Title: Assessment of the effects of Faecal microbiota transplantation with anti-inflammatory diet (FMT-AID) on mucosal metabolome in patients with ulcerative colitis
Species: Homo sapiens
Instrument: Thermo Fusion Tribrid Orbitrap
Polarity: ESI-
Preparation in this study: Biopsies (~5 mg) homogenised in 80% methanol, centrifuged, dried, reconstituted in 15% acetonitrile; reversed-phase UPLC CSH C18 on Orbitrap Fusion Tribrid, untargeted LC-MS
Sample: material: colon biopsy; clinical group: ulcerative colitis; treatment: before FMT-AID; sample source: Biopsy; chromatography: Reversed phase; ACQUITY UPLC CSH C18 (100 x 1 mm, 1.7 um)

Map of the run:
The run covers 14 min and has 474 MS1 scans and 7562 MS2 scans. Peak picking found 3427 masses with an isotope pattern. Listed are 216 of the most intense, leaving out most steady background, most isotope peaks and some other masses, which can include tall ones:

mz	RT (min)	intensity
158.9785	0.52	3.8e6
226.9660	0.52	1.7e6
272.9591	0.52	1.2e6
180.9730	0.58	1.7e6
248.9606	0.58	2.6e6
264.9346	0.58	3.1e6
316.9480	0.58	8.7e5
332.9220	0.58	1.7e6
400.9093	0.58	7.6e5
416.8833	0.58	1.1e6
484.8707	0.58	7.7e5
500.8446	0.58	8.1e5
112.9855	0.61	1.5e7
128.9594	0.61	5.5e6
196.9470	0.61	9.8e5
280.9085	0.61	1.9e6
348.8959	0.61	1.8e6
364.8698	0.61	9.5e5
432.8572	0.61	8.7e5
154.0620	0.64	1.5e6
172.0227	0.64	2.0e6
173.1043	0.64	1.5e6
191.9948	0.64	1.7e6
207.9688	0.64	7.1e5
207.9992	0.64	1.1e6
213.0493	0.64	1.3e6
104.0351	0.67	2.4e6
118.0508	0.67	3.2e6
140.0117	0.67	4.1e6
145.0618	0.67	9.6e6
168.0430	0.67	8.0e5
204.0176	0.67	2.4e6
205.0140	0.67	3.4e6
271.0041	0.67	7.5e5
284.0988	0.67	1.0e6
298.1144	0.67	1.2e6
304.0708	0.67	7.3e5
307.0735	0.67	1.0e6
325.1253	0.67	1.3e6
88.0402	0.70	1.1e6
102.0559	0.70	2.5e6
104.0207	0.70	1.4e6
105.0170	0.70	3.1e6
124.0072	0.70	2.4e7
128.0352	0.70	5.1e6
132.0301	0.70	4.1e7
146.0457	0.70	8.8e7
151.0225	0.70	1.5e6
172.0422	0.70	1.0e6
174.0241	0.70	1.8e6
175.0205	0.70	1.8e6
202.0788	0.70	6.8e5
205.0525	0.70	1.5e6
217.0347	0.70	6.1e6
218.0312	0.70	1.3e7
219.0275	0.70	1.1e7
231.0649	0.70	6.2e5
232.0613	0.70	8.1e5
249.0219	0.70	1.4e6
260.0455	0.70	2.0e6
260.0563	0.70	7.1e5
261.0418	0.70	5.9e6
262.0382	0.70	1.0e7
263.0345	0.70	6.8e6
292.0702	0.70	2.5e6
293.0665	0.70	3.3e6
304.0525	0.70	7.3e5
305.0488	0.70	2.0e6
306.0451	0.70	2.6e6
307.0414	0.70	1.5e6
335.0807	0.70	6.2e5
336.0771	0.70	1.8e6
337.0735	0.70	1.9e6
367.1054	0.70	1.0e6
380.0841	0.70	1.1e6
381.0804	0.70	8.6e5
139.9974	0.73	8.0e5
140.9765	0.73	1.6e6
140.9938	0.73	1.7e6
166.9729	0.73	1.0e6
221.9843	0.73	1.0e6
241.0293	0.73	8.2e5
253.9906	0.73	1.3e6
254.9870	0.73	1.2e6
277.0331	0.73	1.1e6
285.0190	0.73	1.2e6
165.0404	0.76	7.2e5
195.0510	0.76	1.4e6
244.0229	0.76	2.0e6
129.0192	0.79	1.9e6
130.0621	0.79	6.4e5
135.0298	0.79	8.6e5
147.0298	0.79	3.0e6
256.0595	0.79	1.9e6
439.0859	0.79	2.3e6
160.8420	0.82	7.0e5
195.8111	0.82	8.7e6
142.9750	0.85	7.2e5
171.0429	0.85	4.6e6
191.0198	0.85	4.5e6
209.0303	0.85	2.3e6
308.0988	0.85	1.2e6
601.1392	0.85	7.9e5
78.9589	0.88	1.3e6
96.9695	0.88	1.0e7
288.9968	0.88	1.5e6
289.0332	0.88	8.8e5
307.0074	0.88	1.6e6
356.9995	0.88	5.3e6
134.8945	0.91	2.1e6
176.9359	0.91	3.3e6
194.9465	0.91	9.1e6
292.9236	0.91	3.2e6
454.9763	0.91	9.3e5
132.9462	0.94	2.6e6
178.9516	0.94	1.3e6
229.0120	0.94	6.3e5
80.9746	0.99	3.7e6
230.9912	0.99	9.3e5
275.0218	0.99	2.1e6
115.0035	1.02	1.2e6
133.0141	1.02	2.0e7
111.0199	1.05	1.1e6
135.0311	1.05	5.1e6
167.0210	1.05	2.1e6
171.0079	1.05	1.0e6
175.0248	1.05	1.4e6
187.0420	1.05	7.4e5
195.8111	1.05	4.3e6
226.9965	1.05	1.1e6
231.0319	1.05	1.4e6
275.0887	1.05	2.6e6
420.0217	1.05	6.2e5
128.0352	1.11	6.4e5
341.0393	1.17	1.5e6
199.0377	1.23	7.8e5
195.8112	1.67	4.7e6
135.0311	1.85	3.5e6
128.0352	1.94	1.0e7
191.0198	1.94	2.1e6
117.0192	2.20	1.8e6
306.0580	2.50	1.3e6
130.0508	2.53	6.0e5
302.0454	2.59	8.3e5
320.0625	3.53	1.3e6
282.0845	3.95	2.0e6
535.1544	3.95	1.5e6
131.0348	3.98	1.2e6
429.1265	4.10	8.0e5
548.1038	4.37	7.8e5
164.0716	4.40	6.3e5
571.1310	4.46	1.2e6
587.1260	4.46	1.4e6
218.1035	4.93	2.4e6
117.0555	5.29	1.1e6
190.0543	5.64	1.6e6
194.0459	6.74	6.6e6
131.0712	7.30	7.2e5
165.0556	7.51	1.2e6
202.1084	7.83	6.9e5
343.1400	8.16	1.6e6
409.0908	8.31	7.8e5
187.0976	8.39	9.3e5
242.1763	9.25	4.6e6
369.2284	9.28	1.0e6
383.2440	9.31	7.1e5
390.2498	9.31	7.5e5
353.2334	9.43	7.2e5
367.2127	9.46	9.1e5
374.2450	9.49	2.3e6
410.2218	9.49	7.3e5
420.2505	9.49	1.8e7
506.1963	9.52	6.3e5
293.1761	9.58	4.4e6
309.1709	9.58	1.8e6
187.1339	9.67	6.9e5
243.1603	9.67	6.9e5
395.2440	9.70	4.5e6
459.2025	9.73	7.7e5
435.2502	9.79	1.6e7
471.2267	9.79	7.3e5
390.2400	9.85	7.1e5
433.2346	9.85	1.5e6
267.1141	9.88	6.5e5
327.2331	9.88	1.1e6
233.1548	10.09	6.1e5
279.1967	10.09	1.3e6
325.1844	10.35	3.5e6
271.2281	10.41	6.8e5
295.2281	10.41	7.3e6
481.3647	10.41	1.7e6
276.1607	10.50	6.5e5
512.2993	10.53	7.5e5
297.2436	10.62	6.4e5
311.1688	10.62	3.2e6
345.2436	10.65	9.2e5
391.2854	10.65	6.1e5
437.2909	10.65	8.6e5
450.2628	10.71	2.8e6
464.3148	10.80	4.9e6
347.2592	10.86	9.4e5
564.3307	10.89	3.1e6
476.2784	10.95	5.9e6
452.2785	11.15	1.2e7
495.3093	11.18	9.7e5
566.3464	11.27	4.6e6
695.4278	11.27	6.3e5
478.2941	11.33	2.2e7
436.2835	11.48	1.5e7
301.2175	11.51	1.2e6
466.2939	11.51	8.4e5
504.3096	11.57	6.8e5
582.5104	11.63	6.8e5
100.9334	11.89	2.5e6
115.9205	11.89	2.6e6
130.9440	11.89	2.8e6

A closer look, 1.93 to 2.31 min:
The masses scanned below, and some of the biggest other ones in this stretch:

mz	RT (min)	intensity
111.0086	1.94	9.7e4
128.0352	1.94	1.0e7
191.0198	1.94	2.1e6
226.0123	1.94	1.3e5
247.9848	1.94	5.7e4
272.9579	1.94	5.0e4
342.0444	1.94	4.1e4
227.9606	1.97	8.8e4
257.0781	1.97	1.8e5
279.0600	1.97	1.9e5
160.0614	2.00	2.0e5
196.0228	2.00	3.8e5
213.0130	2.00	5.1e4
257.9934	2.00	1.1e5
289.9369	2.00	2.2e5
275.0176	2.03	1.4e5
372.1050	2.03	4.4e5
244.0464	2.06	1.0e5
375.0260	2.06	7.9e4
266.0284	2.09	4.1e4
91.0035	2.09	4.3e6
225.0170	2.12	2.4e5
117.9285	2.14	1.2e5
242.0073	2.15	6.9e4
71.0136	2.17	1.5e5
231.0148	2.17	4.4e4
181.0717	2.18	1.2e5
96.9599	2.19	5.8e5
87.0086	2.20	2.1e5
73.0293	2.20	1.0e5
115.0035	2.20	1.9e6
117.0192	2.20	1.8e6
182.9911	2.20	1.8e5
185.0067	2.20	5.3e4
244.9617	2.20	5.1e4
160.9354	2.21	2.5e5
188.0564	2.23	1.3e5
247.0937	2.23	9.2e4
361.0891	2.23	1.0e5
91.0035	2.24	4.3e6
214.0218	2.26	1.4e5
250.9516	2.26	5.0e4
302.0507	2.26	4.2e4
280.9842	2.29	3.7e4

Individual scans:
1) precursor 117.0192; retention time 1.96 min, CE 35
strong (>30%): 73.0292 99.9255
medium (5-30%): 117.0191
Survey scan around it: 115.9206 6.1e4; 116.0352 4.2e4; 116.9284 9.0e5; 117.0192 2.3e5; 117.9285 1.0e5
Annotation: Likely Succinic acid, O=C(O)CCC(=O)O (C4H6O4, [M-H]-). The spectrum may be mixed.

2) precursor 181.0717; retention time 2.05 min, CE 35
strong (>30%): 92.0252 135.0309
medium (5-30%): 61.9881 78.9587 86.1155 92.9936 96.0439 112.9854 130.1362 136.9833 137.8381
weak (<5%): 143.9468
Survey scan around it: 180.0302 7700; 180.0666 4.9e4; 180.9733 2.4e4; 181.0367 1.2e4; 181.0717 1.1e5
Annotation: Tentative composition C6H13O6-. This scan alone may not settle the call. Much of the strong signal is not assigned to this ion.

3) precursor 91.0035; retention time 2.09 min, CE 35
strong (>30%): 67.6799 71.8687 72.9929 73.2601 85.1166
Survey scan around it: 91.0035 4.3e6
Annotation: Tentative composition C2H3O4-. This scan alone may not settle the call. Much of the strong signal is not assigned to this ion.

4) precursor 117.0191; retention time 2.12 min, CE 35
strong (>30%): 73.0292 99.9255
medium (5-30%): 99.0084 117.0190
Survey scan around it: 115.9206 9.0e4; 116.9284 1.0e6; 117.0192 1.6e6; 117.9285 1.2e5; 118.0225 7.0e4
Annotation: Likely Succinic acid, O=C(O)CCC(=O)O (C4H6O4, [M-H]-).
Structure candidates for C4H6O4 [M-H]-, most likely first: Succinic acid, O=C(O)CCC(=O)O (75%); other (25%)
Fragment ions: 117.0190 = C4H5O4- precursor; 99.0084 = C4H3O3-; 73.0292 = C3H5O2-

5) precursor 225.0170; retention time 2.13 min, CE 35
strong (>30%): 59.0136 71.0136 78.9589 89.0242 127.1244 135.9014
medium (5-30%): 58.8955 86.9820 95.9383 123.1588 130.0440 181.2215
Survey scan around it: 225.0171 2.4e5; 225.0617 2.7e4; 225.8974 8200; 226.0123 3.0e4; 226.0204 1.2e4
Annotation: Tentative composition C6H10O7P-. This scan alone may not settle the call.
Fragment ions: 89.0242 = C3H5O3-; 78.9589 = O3P-; 71.0136 = C3H3O2-; 59.0136 = C2H3O2-

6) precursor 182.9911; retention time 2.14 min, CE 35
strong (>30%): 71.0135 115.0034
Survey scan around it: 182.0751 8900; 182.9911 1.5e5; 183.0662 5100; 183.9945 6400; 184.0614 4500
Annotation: [M-H+HCOONa]- of C4H4O4; best candidate, uncertain: Fumaric acid, O=C(O)C=CC(=O)O. Another ion of the same compound would help confirm this.
Fragment ions: 115.0034 = C4H3O4-; 71.0135 = C3H3O2-

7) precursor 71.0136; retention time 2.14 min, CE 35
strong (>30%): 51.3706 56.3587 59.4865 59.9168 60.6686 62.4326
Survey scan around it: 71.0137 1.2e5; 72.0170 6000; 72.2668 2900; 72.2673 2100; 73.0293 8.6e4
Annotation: Appears at about the same time as scan 6, which has this ion among its fragments, so it may be a piece broken off in the ion source. Going by this scan only: Ion formula C3H3O2-; adduct and structure open. Another ion of the same compound would help confirm this. Much of the strong signal is not assigned to this ion.

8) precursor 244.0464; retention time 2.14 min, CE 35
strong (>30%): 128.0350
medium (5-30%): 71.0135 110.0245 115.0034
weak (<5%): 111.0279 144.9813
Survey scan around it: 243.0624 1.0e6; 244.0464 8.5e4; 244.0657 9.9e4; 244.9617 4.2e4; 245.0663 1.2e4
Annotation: Ion formula C9H10NO7-; adduct and structure open. Class: Carboxylic acids and derivatives.
Fragment ions: 128.0350 = C5H6NO3-; 115.0034 = C4H3O4-; 110.0245 = C5H4NO2-; 71.0135 = C3H3O2-

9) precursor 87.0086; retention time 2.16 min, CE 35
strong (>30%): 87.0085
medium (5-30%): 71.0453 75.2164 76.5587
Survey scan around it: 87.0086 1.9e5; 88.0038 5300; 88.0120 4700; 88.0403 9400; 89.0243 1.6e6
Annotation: Tentative composition C3H3O3-. This scan alone may not settle the call.

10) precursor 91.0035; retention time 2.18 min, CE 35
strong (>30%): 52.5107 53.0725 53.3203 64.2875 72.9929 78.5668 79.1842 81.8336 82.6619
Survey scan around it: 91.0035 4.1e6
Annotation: Tentative composition C2H3O4-. This scan alone may not settle the call. Much of the strong signal is not assigned to this ion.

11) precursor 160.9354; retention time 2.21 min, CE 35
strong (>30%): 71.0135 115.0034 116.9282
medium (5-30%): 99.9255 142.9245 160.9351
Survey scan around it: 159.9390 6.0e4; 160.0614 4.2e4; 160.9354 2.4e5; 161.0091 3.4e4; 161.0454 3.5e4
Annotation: Reads as iron adduct ion (FeCH3N3OS-).

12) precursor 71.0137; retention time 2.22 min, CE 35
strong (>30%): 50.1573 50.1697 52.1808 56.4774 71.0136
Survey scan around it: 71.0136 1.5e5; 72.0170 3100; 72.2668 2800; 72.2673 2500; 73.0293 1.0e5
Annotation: Appears at about the same time as scan 6, which has this ion among its fragments, so it may be a piece formed before the scan. Going by this scan only: Ion formula C3H3O2-; adduct and structure open. Another ion of the same compound would help confirm this. Much of the strong signal is not assigned to this ion.

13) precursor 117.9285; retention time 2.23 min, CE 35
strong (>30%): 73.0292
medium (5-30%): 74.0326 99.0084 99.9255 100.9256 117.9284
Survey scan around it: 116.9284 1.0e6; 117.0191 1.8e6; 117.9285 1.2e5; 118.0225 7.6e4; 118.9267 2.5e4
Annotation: Reads as inorganic or metal-containing ion. This scan alone may not settle the call.

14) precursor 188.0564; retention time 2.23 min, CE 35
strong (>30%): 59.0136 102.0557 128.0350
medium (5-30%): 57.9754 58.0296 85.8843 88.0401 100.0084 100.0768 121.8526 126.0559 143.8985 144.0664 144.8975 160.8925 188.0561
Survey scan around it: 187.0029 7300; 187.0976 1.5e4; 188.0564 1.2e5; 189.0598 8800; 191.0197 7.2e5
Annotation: C7H11NO5, seen as [M-H]-. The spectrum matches N-acetyl-dl-glutamic acid, C(CC(NC(C)=O)C(=O)O)C(=O)O (MSI level 2).
Fragment ions: 188.0561 = C7H10NO5- precursor; 144.0664 = C6H10NO3-; 128.0350 = C5H6NO3-; 126.0559 = C6H8NO2-; 102.0557 = C4H8NO2-; 100.0768 = C5H10NO-; 59.0136 = C2H3O2- acetate or sugar cross-ring ion; 58.0296 = C2H4NO-

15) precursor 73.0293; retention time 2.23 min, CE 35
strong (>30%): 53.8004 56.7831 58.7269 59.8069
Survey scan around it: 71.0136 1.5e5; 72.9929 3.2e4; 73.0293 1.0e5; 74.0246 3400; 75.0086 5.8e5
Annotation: Ion formula C3H5O2-; adduct and structure open. May be an in-source fragment. Much of the strong signal is not assigned to this ion.

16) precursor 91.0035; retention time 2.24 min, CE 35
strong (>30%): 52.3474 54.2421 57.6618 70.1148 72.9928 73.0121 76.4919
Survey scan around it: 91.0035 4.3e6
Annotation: Tentative composition C2H3O4-. This scan alone may not settle the call. Much of the strong signal is not assigned to this ion.

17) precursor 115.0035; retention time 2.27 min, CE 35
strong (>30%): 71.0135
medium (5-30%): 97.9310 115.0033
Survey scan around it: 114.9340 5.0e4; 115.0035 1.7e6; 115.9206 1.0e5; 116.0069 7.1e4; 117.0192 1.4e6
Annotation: Comes out with scan 6, and together they fit one molecule, C4H4O4, as [M-H+HCOONa]- there and [M-H]- here. That would make the ion C4H3O4-.
Fragment ions: 115.0033 = C4H3O4- precursor; 71.0135 = C3H3O2-

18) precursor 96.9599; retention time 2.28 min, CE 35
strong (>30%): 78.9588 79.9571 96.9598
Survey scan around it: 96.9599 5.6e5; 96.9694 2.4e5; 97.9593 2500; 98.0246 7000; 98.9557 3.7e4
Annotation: Ion formula HO4S-; adduct and structure open. May be an in-source fragment.

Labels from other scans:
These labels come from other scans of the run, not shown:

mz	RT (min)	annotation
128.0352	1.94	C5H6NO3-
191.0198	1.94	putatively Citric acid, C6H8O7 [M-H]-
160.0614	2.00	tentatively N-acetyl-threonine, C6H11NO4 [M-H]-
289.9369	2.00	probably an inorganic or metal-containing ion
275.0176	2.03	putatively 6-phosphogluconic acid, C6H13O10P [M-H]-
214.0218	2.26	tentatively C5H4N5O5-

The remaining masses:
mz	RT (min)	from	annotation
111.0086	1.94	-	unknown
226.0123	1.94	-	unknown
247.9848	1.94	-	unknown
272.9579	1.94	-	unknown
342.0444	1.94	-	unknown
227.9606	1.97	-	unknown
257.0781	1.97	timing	probably [2M-H]- of the molecule that gives 128.0352 (C5H7NO3)
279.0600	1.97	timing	probably [2M+Na-2H]- of the molecule that gives 128.0352 (C5H7NO3)
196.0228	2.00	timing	probably [M-H+HCOONa]- of the molecule that gives 128.0352 (C5H7NO3)
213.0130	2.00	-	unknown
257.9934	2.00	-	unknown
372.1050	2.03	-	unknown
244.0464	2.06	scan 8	C9H10NO7-
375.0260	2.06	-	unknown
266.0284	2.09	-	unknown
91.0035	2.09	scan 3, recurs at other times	tentatively C2H3O4- (the spectrum may be mixed) (perhaps background, or a peak's tail)
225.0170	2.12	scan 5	tentatively C6H10O7P-
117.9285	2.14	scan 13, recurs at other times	probably an inorganic or metal-containing ion (perhaps background, or a peak's tail)
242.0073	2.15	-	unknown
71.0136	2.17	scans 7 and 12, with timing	C3H3O2-, probably an in-source fragment of the molecule that gives 182.9911 (tentatively Fumaric acid)
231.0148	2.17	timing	probably [2M-H]- of the molecule that gives 182.9911 (tentatively Fumaric acid)
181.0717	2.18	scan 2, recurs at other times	tentatively C6H13O6- (the spectrum may be mixed) (perhaps background, or a peak's tail)
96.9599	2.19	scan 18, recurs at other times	probably HO4S- (perhaps background, or a peak's tail)
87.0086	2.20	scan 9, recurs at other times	tentatively C3H3O3- (perhaps background, or a peak's tail)
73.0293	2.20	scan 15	probably C3H5O2- (the spectrum may be mixed)
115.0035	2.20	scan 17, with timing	probably [M-H]- of the molecule that gives 182.9911 (tentatively Fumaric acid)
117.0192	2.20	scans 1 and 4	likely Succinic acid, C4H6O4 [M-H]- (the spectrum may be mixed)
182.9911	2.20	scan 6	tentatively Fumaric acid, C4H4O4 [M-H+HCOONa]-
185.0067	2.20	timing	probably [M-H+HCOONa]- of the molecule that gives 117.0192 (likely Succinic acid)
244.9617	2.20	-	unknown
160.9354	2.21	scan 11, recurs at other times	probably an iron adduct ion (perhaps background, or a peak's tail)
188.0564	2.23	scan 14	putatively N-acetyl-dl-glutamic acid, C7H11NO5 [M-H]-
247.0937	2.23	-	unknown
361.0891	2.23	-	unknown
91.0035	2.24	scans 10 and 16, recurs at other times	tentatively C2H3O4- (the spectrum may be mixed) (perhaps background, or a peak's tail)
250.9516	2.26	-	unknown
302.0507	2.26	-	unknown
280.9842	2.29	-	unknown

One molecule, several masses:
- At 1.94 min, 4 masses probably come from one molecule, C5H7NO3: 128.0352 [M-H]-, 196.0228 [M-H+HCOONa]-, 257.0781 [2M-H]- and 279.0600 [2M+Na-2H]-.
- At 2.20 min, 2 masses probably come from one molecule, likely Succinic acid (C4H6O4): 117.0192 [M-H]- and 185.0067 [M-H+HCOONa]-.
- At 2.20 min, 4 masses probably come from one molecule, tentatively Fumaric acid (C4H4O4): 182.9911 [M-H+HCOONa]-, 115.0035 [M-H]-, 231.0148 [2M-H]- and 71.0136 fragment.